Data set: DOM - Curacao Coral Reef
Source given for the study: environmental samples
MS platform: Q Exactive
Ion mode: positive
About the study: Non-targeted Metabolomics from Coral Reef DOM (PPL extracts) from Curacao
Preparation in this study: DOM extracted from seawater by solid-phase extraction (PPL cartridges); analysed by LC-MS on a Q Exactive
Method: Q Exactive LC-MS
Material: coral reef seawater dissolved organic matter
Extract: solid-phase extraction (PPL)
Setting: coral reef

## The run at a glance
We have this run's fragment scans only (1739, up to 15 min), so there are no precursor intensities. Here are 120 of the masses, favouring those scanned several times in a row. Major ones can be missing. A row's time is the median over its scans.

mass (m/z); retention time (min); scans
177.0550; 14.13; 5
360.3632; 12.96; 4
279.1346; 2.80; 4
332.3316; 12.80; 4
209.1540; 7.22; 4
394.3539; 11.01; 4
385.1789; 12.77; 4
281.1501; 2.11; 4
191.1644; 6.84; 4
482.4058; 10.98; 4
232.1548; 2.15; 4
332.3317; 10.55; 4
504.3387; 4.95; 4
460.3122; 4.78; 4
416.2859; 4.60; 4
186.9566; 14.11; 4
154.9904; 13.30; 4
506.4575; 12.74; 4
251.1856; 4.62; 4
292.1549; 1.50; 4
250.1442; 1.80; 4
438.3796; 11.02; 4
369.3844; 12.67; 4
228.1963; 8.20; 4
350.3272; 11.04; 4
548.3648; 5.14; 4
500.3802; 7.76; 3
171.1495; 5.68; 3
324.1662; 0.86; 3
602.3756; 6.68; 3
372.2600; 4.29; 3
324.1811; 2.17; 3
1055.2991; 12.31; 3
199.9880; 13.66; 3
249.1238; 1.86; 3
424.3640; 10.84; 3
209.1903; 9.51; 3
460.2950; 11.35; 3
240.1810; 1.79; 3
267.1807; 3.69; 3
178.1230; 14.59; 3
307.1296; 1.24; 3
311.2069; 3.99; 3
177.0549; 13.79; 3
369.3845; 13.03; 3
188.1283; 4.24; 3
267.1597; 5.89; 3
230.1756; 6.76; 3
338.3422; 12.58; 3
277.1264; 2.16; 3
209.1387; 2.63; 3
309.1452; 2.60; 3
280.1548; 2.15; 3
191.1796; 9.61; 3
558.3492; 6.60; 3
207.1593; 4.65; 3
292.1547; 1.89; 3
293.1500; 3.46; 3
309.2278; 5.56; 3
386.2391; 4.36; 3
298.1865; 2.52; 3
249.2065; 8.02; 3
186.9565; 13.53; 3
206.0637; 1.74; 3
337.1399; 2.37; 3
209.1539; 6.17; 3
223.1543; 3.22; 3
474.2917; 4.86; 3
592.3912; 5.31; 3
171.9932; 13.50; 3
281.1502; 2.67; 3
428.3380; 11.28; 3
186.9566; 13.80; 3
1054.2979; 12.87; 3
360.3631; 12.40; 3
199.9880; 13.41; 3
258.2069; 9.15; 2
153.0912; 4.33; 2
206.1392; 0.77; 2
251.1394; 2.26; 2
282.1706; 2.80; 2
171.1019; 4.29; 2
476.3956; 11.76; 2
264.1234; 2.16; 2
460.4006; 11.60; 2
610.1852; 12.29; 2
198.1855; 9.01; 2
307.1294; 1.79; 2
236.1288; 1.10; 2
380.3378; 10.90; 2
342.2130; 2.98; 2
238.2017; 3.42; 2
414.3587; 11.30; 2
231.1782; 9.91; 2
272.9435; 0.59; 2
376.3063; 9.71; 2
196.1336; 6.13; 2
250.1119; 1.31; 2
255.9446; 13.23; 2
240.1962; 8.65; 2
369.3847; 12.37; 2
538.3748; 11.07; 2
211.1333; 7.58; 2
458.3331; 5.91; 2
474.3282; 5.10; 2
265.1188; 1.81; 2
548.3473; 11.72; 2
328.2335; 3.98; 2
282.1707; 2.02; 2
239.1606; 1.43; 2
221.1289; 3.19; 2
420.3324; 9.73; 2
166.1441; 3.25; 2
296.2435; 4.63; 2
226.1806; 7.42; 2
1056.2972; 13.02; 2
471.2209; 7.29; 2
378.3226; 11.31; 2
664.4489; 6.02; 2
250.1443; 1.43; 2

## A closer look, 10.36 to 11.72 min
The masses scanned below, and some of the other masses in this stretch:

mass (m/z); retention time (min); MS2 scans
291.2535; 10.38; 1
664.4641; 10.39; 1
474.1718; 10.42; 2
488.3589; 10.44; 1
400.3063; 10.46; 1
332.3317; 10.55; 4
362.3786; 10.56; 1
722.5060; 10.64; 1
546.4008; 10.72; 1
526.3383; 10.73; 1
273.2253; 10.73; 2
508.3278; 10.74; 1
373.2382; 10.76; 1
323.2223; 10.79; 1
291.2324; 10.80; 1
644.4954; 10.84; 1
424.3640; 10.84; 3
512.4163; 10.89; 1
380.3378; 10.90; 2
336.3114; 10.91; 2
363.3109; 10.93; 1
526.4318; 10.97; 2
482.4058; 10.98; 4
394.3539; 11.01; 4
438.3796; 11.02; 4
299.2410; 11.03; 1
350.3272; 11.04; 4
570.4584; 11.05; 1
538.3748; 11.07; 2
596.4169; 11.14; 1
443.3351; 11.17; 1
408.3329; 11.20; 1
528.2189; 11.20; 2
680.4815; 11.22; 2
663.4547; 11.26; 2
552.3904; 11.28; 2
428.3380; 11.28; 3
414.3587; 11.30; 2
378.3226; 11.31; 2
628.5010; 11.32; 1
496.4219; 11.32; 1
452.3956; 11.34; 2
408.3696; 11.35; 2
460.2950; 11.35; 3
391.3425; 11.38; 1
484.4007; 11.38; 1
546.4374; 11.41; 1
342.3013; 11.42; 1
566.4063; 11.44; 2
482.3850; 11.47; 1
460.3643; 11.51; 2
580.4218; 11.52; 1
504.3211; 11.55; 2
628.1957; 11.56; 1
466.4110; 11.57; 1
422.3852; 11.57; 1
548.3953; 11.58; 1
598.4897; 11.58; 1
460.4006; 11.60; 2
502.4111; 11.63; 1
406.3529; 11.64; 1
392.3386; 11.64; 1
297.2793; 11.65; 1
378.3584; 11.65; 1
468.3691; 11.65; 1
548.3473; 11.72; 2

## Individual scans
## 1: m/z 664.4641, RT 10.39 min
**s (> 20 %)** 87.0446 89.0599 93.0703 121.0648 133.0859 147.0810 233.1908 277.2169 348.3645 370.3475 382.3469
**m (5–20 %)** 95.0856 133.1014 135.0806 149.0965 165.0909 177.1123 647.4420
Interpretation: Likely formula C34H62O11 ([M+NH4]+, ion C34H66NO11+). (p = 0.76).
Peaks: m/z 87.0446 C4H7O2+ | m/z 89.0599 C4H9O2+ | m/z 93.0703 C7H9+ | m/z 95.0856 C7H11+ | m/z 121.0648 C8H9O+ | m/z 133.0859 C6H13O3+ | m/z 133.1014 C10H13+ | m/z 135.0806 C9H11O+ | m/z 147.0810 C10H11O+ | m/z 149.0965 C10H13O+ | m/z 165.0909 C10H13O2+ | m/z 177.1123 C8H17O4+ | m/z 233.1908 C16H25O+ | m/z 277.2169 C18H29O2+
Structure candidates for C34H62O11 [M+NH4]+, most likely first: Oxtoxynol-10, CC(C)(C)CC(C)(C)c1ccc(OCCOCCOCCOCCOCCOCCOCCOCCOCCOCCO)cc1, p=0.28 | CCCCCCCCc1ccc(OCCOCCOCCOCCOCCOCCOCCOCCOCCOCCO)cc1, p=0.10 | not listed, p=0.62

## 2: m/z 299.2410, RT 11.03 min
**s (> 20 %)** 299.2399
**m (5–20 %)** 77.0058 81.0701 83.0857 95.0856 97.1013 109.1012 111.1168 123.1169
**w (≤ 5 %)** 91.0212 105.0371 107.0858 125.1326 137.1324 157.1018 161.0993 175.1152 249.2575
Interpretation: Likely formula C18H34OS ([M+H]+, ion C18H35OS+). (p = 0.90).
Peaks: m/z 77.0058 C2H5OS+ | m/z 81.0701 C6H9+ | m/z 83.0857 C6H11+ | m/z 91.0212 C3H7OS+ | m/z 95.0856 C7H11+ | m/z 97.1013 C7H13+ | m/z 105.0371 C4H9OS+ | m/z 107.0858 C8H11+ | m/z 109.1012 C8H13+ | m/z 111.1168 C8H15+ | m/z 123.1169 C9H15+ | m/z 125.1326 C9H17+ | m/z 137.1324 C10H17+ | m/z 161.0993 C8H17OS+ | m/z 175.1152 C9H19OS+ | m/z 249.2575 C18H33+ (H2OS lost) | m/z 299.2399 C18H35OS+ precursor

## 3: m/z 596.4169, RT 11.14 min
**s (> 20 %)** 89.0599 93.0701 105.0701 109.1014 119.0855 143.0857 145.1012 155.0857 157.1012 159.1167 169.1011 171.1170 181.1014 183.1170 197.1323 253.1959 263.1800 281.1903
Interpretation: Candidate ion formulas, none certain: C33H58NO8+ 0.83. Under C33H58NO8+: assigned product ions: 281.1903 C20H25O+, 263.1800 C20H23+, 253.1959 C19H25+, 197.1323 C15H17+, 183.1170 C14H15+, 181.1014 C14H13+, 171.1170 C13H15+, 169.1011 C13H13+, 159.1167 C12H15+, 157.1012 C12H13+, 155.0857 C12H11+, 145.1012 C11H13+, 143.0857 C11H11+, 119.0855 C9H11+, 109.1014 C8H13+, 105.0701 C8H9+, 93.0701 C7H9+.

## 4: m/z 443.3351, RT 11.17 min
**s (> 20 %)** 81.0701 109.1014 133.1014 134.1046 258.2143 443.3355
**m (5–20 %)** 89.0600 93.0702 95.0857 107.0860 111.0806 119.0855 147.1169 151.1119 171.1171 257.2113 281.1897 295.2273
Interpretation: Likely formula C23H48O6 ([M+Na]+, ion C23H48NaO6+). (p = 0.85). Likely class: Organooxygen compounds. This ion alone may not settle the call.
Peaks: m/z 81.0701 C6H9+ | m/z 93.0702 C7H9+ | m/z 95.0857 C7H11+ | m/z 107.0860 C8H11+ | m/z 109.1014 C8H13+ | m/z 111.0806 C7H11O+ | m/z 119.0855 C9H11+ | m/z 133.1014 C10H13+ | m/z 147.1169 C11H15+ | m/z 151.1119 C10H15O+ | m/z 171.1171 C13H15+ | m/z 257.2113 C15H29O3+ | m/z 443.3355 C23H48NaO6+ precursor

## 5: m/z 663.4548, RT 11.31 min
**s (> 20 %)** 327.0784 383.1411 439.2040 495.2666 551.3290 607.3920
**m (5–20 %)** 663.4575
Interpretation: Putatively Tris(2,4-di-tert-butylphenyl)phosphate (C42H63O4P, [M+H]+): CC(C)(C)c1ccc(OP(=O)(Oc2ccc(C(C)(C)C)cc2C(C)(C)C)Oc2ccc(C(C)(C)C)cc2C(C)(C)C)c(C(C)(C)C)c1 No standard was run, so an isomer is possible. Class: Organic acids and derivatives > Organic phosphoric acids and derivatives.
Peaks: m/z 383.1411 C22H24O4P+ | m/z 439.2040 C26H32O4P+ | m/z 495.2666 C30H40O4P+ | m/z 551.3290 C34H48O4P+ | m/z 607.3920 C38H56O4P+ (C4H8 lost) | m/z 663.4575 C42H64O4P+ precursor

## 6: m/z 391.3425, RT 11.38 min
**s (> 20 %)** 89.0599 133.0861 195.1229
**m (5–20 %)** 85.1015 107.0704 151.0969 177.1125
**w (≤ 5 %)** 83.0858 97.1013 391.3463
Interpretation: The ion is C22H47O5+. (p = 1.00). Likely class: Organooxygen compounds.
Peaks: m/z 85.1015 C6H13+ | m/z 107.0704 C4H11O3+ | m/z 151.0969 C6H15O4+ | m/z 195.1229 C8H19O5+ | m/z 391.3463 C22H47O5+ precursor

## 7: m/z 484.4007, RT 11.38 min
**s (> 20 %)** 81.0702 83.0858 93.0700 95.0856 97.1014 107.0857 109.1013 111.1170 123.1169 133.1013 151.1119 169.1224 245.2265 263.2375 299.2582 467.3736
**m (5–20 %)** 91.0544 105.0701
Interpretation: Likely formula C28H50O5 ([M+NH4]+, ion C28H54NO5+). (p = 0.99). Likely class: Fatty Acyls.
Peaks: m/z 81.0702 C6H9+ | m/z 83.0858 C6H11+ | m/z 91.0544 C7H7+ | m/z 93.0700 C7H9+ | m/z 95.0856 C7H11+ | m/z 97.1014 C7H13+ | m/z 105.0701 C8H9+ | m/z 107.0857 C8H11+ | m/z 109.1013 C8H13+ | m/z 111.1170 C8H15+ | m/z 123.1169 C9H15+ | m/z 133.1013 C10H13+ | m/z 151.1119 C10H15O+ | m/z 169.1224 C10H17O2+ | m/z 245.2265 C18H29+ | m/z 263.2375 C18H31O+ | m/z 299.2582 C18H35O3+ | m/z 467.3736 C28H51O5+ (NH3 lost)

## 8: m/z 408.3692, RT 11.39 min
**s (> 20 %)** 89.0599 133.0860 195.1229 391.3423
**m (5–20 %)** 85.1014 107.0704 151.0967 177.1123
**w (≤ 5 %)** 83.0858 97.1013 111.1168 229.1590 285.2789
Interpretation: Tentatively 2-[2-[2-(2-tetradecoxyethoxy)ethoxy]ethoxy]ethanol, CCCCCCCCCCCCCCOCCOCCOCCOCCO or a related isomer (C22H46O5, [M+NH4]+). (p = 0.69). Likely class: Organooxygen compounds.
Peaks: m/z 85.1014 C6H13+ | m/z 107.0704 C4H11O3+ | m/z 151.0967 C6H15O4+ | m/z 195.1229 C8H19O5+ | m/z 391.3423 C22H47O5+ (NH3 lost)

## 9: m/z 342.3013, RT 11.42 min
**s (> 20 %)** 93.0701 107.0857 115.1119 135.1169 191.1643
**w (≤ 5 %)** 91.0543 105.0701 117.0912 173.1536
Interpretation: Best ion formula, uncertain: C20H40NO3+. (p = 0.69).
Peaks: m/z 91.0543 C7H7+ | m/z 93.0701 C7H9+ | m/z 107.0857 C8H11+ | m/z 115.1119 C7H15O+ | m/z 135.1169 C10H15+ | m/z 173.1536 C10H21O2+ | m/z 191.1643 C10H23O3+

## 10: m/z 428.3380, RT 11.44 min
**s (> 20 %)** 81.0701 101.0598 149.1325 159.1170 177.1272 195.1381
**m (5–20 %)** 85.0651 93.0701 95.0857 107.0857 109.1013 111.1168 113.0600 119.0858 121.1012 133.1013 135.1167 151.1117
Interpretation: Best ion formula, uncertain: C24H46NO5+. This ion alone may not settle the call. (p = 0.90).
Peaks: m/z 81.0701 C6H9+ | m/z 85.0651 C5H9O+ | m/z 93.0701 C7H9+ | m/z 95.0857 C7H11+ | m/z 101.0598 C5H9O2+ | m/z 107.0857 C8H11+ | m/z 109.1013 C8H13+ | m/z 111.1168 C8H15+ | m/z 113.0600 C6H9O2+ | m/z 119.0858 C9H11+ | m/z 121.1012 C9H13+ | m/z 133.1013 C10H13+ | m/z 135.1167 C10H15+ | m/z 149.1325 C11H17+ | m/z 151.1117 C10H15O+ | m/z 159.1170 C12H15+ | m/z 177.1272 C12H17O+ | m/z 195.1381 C12H19O2+

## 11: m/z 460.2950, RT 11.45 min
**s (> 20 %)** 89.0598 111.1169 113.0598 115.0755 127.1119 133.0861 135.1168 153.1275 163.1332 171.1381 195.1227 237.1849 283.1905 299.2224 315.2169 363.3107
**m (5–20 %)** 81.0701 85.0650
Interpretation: Tentatively CCCCCCCCCCCCOCCOCCOCCOCCOS(=O)(=O)O or a related isomer (C20H42O8S, [M+NH4]+). (p = 0.66). Likely class: Organic sulfuric acids and derivatives. A better scan would help confirm this.
Peaks: m/z 81.0701 C6H9+ | m/z 85.0650 C5H9O+ | m/z 89.0598 C4H9O2+ | m/z 111.1169 C8H15+ | m/z 113.0598 C6H9O2+ | m/z 115.0755 C6H11O2+ | m/z 127.1119 C8H15O+ | m/z 133.0861 C6H13O3+ | m/z 135.1168 C10H15+ | m/z 153.1275 C10H17O+ | m/z 163.1332 C8H19O3+ | m/z 171.1381 C10H19O2+ | m/z 195.1227 C8H19O5+ | m/z 237.1849 C15H25O2+ | m/z 299.2224 C17H31O4+ | m/z 315.2169 C17H31O5+ | m/z 363.3107 C20H43O5+ (H3NO3S lost)

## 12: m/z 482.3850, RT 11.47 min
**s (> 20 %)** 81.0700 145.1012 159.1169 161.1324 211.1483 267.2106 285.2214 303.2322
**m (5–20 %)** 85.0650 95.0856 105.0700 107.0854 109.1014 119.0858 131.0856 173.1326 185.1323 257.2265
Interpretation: Best ion formula, uncertain: C28H52NO5+. This ion alone may not settle the call. (p = 0.55).
Peaks: m/z 81.0700 C6H9+ | m/z 85.0650 C5H9O+ | m/z 95.0856 C7H11+ | m/z 105.0700 C8H9+ | m/z 107.0854 C8H11+ | m/z 109.1014 C8H13+ | m/z 119.0858 C9H11+ | m/z 131.0856 C10H11+ | m/z 145.1012 C11H13+ | m/z 159.1169 C12H15+ | m/z 161.1324 C12H17+ | m/z 173.1326 C13H17+ | m/z 185.1323 C14H17+ | m/z 211.1483 C16H19+ | m/z 257.2265 C19H29+

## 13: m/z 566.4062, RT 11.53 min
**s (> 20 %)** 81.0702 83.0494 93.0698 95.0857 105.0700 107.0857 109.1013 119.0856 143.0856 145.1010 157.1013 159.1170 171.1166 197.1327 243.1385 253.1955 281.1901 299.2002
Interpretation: Likely formula C32H52O7 ([M+NH4]+, ion C32H56NO7+). (p = 0.99).
Peaks: m/z 81.0702 C6H9+ | m/z 83.0494 C5H7O+ | m/z 93.0698 C7H9+ | m/z 95.0857 C7H11+ | m/z 105.0700 C8H9+ | m/z 107.0857 C8H11+ | m/z 109.1013 C8H13+ | m/z 119.0856 C9H11+ | m/z 143.0856 C11H11+ | m/z 145.1010 C11H13+ | m/z 157.1013 C12H13+ | m/z 159.1170 C12H15+ | m/z 171.1166 C13H15+ | m/z 197.1327 C15H17+ | m/z 243.1385 C16H19O2+ | m/z 253.1955 C19H25+ | m/z 281.1901 C20H25O+ | m/z 299.2002 C20H27O2+

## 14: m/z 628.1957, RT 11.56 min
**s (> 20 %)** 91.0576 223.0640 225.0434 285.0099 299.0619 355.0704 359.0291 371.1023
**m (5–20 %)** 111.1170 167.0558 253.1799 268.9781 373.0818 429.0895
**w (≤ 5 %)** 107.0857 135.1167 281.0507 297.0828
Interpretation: Likely siloxane background ion. (p = 0.95)

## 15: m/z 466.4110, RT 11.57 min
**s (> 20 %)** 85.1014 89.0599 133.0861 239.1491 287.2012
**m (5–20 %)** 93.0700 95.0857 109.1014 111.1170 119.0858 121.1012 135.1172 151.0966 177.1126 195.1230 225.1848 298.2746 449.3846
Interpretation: Tentatively CCCCCCCCCCCCCCCOCCOCCOCCOCCOCCO or a related isomer (C25H52O6, [M+NH4]+). (p = 0.52). Likely class: Organooxygen compounds.
Peaks: m/z 85.1014 C6H13+ | m/z 93.0700 C7H9+ | m/z 95.0857 C7H11+ | m/z 109.1014 C8H13+ | m/z 111.1170 C8H15+ | m/z 119.0858 C9H11+ | m/z 121.1012 C9H13+ | m/z 135.1172 C10H15+ | m/z 151.0966 C6H15O4+ | m/z 195.1230 C8H19O5+ | m/z 225.1848 C14H25O2+ | m/z 239.1491 C10H23O6+ | m/z 449.3846 C25H53O6+ (NH3 lost)
Structure candidates for C25H52O6 [M+NH4]+, most likely first: CCCCCCCCCCCCCCCOCCOCCOCCOCCOCCO, p=0.34 | not listed, p=0.66

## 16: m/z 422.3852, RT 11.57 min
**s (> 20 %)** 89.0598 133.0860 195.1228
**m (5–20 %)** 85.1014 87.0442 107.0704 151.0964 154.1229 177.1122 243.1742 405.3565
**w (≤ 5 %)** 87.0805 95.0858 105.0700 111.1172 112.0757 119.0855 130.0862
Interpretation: Low-mass fragments fit 154.1229 C9H16NO+, 151.0964 C6H15O4+, 133.0860 C6H13O3+, 107.0704 C4H11O3+, 89.0598 C4H9O2+, 87.0442 C4H7O2+, 85.1014 C6H13+.

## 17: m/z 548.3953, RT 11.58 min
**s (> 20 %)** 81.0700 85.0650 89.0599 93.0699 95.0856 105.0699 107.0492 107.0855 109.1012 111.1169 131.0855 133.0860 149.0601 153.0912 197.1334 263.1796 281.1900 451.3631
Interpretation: Best ion formula, uncertain: C32H54NO6+. (p = 0.55).
Peaks: m/z 81.0700 C6H9+ | m/z 85.0650 C5H9O+ | m/z 93.0699 C7H9+ | m/z 95.0856 C7H11+ | m/z 105.0699 C8H9+ | m/z 107.0492 C7H7O+ | m/z 107.0855 C8H11+ | m/z 109.1012 C8H13+ | m/z 111.1169 C8H15+ | m/z 131.0855 C10H11+ | m/z 149.0601 C9H9O2+ | m/z 153.0912 C9H13O2+ | m/z 197.1334 C15H17+ | m/z 263.1796 C20H23+ | m/z 281.1900 C20H25O+

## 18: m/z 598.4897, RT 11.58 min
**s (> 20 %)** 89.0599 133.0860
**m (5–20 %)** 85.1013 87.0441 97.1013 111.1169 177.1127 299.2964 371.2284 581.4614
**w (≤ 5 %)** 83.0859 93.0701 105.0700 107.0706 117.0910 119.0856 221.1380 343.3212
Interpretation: Tentatively CCCCCCCCCCCCCCCOCCOCCOCCOCCOCCOCCOCCOCCO or a related isomer (C31H64O9, [M+NH4]+). (p = 0.67). Likely class: Organooxygen compounds.
Peaks: m/z 83.0859 C6H11+ | m/z 85.1013 C6H13+ | m/z 87.0441 C4H7O2+ | m/z 93.0701 C7H9+ | m/z 97.1013 C7H13+ | m/z 111.1169 C8H15+ | m/z 117.0910 C6H13O2+ | m/z 371.2284 C16H35O9+ | m/z 581.4614 C31H65O9+ (NH3 lost)

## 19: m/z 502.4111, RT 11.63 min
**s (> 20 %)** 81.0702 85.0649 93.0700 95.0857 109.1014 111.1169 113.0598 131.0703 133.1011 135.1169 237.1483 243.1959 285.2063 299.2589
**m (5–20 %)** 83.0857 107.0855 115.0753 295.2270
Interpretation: The ion is C28H56NO6+. (p = 0.97).
Peaks: m/z 81.0702 C6H9+ | m/z 83.0857 C6H11+ | m/z 85.0649 C5H9O+ | m/z 93.0700 C7H9+ | m/z 95.0857 C7H11+ | m/z 107.0855 C8H11+ | m/z 109.1014 C8H13+ | m/z 111.1169 C8H15+ | m/z 113.0598 C6H9O2+ | m/z 115.0753 C6H11O2+ | m/z 131.0703 C6H11O3+ | m/z 133.1011 C10H13+ | m/z 135.1169 C10H15+ | m/z 237.1483 C14H21O3+ | m/z 243.1959 C14H27O3+ | m/z 285.2063 C16H29O4+ | m/z 299.2589 C18H35O3+

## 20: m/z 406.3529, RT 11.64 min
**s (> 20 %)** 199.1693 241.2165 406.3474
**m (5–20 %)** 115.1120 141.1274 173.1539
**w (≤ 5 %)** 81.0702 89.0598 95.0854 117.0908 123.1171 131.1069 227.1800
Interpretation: Candidate ion formulas, none certain: C22H48NO5+ 0.64. Under C22H48NO5+: assigned ions: 199.1693 C12H23O2+, 173.1539 C10H21O2+, 141.1274 C9H17O+, 131.1069 C7H15O2+, 115.1120 C7H15O+, 81.0702 C6H9+.

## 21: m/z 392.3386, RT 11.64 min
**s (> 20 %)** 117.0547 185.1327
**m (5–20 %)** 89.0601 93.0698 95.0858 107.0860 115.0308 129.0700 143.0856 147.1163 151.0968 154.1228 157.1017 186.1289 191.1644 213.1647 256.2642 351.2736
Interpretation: Low-mass fragments fit 157.1017 C12H13+, 154.1228 C9H16NO+, 151.0968 C6H15O4+, 143.0856 C11H11+, 129.0700 C10H9+, 117.0547 C5H9O3+, 107.0860 C8H11+, 95.0858 C7H11+, 93.0698 C7H9+, 89.0601 C4H9O2+. Candidate ion formulas, none certain: C21H46NO5+ 0.32.

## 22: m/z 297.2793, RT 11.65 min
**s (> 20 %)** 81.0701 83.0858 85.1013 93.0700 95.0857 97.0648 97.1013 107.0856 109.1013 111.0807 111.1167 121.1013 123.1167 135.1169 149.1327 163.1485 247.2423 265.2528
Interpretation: Likely formula C19H36O2 ([M+H]+, ion C19H37O2+). (p = 0.84). Likely class: Fatty Acyls.
Peaks: m/z 81.0701 C6H9+ | m/z 83.0858 C6H11+ | m/z 85.1013 C6H13+ | m/z 93.0700 C7H9+ | m/z 95.0857 C7H11+ | m/z 97.0648 C6H9O+ | m/z 97.1013 C7H13+ | m/z 107.0856 C8H11+ | m/z 109.1013 C8H13+ | m/z 111.0807 C7H11O+ | m/z 111.1167 C8H15+ | m/z 121.1013 C9H13+ | m/z 123.1167 C9H15+ | m/z 135.1169 C10H15+ | m/z 149.1327 C11H17+ | m/z 163.1485 C12H19+ | m/z 247.2423 C18H31+ | m/z 265.2528 C18H33O+ (CH4O lost)

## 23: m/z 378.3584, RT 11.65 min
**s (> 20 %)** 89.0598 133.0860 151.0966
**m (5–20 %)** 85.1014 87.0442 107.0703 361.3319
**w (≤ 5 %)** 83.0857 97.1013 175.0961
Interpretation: Tentatively 2-[2-(2-pentadecoxyethoxy)ethoxy]ethanol, CCCCCCCCCCCCCCCOCCOCCOCCO or a related isomer (C21H44O4, [M+NH4]+). (p = 0.66). Likely class: Organooxygen compounds.
Peaks: m/z 85.1014 C6H13+ | m/z 87.0442 C4H7O2+ | m/z 107.0703 C4H11O3+ | m/z 151.0966 C6H15O4+ | m/z 361.3319 C21H45O4+ (NH3 lost)

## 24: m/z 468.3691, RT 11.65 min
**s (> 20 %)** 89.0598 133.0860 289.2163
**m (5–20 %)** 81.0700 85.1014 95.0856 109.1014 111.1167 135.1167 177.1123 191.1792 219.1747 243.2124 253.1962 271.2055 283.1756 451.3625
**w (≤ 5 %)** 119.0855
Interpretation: Best ion formula, uncertain: C27H50NO5+. A better scan would help confirm this. Some main peaks are unassigned, so the spectrum may be mixed.

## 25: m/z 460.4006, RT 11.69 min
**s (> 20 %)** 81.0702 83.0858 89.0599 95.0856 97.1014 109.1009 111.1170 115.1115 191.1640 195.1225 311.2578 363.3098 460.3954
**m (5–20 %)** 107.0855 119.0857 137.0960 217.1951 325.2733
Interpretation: Low-mass fragments fit 137.0960 C9H13O+, 119.0857 C9H11+, 115.1115 C7H15O+, 111.1170 C8H15+, 109.1009 C8H13+, 107.0855 C8H11+, 97.1014 C7H13+, 95.0856 C7H11+, 89.0599 C4H9O2+, 83.0858 C6H11+, 81.0702 C6H9+.

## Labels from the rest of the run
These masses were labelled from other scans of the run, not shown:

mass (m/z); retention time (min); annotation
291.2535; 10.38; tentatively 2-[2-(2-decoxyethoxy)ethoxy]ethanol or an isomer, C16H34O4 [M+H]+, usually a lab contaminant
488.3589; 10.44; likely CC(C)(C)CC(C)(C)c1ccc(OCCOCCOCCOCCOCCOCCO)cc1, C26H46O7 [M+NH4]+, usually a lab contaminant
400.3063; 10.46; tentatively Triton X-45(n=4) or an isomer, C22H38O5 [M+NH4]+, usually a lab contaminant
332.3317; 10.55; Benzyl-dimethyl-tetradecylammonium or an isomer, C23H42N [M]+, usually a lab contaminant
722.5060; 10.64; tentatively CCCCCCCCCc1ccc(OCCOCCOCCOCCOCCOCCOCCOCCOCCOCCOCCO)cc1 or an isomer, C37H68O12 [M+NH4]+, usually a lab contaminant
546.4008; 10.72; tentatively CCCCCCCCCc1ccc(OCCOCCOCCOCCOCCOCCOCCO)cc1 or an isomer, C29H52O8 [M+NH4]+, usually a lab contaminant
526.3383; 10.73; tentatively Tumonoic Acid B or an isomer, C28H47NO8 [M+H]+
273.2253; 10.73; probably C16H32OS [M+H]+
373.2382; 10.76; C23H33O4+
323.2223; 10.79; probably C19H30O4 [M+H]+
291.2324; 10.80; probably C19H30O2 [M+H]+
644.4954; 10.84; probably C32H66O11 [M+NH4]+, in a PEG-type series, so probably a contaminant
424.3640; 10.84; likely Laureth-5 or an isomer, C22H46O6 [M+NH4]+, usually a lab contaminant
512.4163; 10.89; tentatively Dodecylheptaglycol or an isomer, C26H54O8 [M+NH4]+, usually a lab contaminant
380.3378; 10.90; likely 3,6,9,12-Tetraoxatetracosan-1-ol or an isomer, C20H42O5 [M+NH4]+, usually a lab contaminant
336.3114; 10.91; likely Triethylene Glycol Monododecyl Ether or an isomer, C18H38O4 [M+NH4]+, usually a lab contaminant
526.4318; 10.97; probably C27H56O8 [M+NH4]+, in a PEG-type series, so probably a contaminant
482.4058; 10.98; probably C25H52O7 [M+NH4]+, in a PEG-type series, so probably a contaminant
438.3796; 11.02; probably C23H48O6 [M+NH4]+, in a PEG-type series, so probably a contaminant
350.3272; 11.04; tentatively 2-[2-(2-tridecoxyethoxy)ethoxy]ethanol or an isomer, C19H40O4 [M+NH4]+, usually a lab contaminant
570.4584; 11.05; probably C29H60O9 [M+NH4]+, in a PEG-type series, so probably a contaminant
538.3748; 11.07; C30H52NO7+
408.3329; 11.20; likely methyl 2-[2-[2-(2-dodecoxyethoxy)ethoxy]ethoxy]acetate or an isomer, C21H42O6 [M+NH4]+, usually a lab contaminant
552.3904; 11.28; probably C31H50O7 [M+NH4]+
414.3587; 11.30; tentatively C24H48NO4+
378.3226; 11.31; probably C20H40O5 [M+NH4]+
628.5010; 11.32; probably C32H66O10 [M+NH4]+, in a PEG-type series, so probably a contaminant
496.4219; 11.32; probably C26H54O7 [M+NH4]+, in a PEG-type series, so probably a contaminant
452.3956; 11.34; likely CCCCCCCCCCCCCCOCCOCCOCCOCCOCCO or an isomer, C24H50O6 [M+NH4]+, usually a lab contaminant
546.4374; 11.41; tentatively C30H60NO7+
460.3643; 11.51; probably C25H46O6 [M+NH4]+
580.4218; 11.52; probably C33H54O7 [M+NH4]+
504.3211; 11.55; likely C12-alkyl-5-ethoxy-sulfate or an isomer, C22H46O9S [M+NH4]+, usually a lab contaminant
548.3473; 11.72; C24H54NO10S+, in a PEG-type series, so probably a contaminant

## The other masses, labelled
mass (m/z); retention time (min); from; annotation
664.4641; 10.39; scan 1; probably C34H62O11 [M+NH4]+
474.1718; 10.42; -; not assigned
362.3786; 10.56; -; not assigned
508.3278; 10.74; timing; probably [M+H-H2O]+ of the molecule that gives 526.3383 (tentatively Tumonoic Acid B or an isomer)
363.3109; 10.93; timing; probably [M+H]+ of the molecule that gives 380.3378 (likely 3,6,9,12-Tetraoxatetracosan-1-ol or an isomer), usually a lab contaminant
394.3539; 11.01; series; probably a PEG-type polymer or detergent, in a series with steps of C2H4O
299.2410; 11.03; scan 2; probably C18H34OS [M+H]+
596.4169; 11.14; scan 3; not assigned
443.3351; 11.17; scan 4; probably C23H48O6 [M+Na]+
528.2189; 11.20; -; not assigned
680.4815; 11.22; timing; probably [M+NH4]+ of the molecule that gives 663.4547 (putatively Tris(2,4-di-tert-butylphenyl)phosphate), usually a lab contaminant
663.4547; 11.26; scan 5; putatively Tris(2,4-di-tert-butylphenyl)phosphate, C42H63O4P [M+H]+, usually a lab contaminant
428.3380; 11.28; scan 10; tentatively C24H46NO5+
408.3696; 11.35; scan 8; tentatively 2-[2-[2-(2-tetradecoxyethoxy)ethoxy]ethoxy]ethanol or an isomer, C22H46O5 [M+NH4]+, usually a lab contaminant
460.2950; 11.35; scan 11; tentatively CCCCCCCCCCCCOCCOCCOCCOCCOS(=O)(=O)O or an isomer, C20H42O8S [M+NH4]+, usually a lab contaminant
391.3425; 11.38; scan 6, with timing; probably [M+H]+ of the molecule that gives 408.3696 (C22H46O5), usually a lab contaminant
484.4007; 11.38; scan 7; probably C28H50O5 [M+NH4]+
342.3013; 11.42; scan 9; tentatively C20H40NO3+
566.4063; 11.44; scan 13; probably C32H52O7 [M+NH4]+
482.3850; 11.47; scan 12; tentatively C28H52NO5+
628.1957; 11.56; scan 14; probably a siloxane background ion
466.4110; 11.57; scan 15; tentatively CCCCCCCCCCCCCCCOCCOCCOCCOCCOCCO or an isomer, C25H52O6 [M+NH4]+, usually a lab contaminant
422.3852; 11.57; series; probably a PEG-type polymer or detergent, in a series with steps of C2H4O
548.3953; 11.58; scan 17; tentatively C32H54NO6+
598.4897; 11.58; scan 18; tentatively CCCCCCCCCCCCCCCOCCOCCOCCOCCOCCOCCOCCOCCO or an isomer, C31H64O9 [M+NH4]+, usually a lab contaminant
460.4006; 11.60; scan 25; not assigned
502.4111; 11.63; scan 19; C28H56NO6+
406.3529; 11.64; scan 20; not assigned
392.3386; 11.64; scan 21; not assigned
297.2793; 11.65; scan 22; probably C19H36O2 [M+H]+
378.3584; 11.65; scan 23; tentatively 2-[2-(2-pentadecoxyethoxy)ethoxy]ethanol or an isomer, C21H44O4 [M+NH4]+, usually a lab contaminant
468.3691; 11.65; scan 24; tentatively C27H50NO5+ (the spectrum may be mixed)

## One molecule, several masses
- At 10.73 min, 2 masses probably come from one molecule, tentatively Tumonoic Acid B or an isomer (C28H47NO8): 526.3383 [M+H]+ and 508.3278 [M+H-H2O]+.
- At 10.90 min, 2 masses probably come from one molecule, likely 3,6,9,12-Tetraoxatetracosan-1-ol or an isomer (C20H42O5), usually a lab contaminant: 380.3378 [M+NH4]+ and 363.3109 [M+H]+.
- At 11.26 min, 2 masses probably come from one molecule, putatively Tris(2,4-di-tert-butylphenyl)phosphate (C42H63O4P), usually a lab contaminant: 663.4547 [M+H]+ and 680.4815 [M+NH4]+.
- At 11.35 min, 2 masses probably come from one molecule, tentatively 2-[2-[2-(2-tetradecoxyethoxy)ethoxy]ethoxy]ethanol or an isomer (C22H46O5), usually a lab contaminant: 408.3696 [M+NH4]+ and 391.3425 [M+H]+.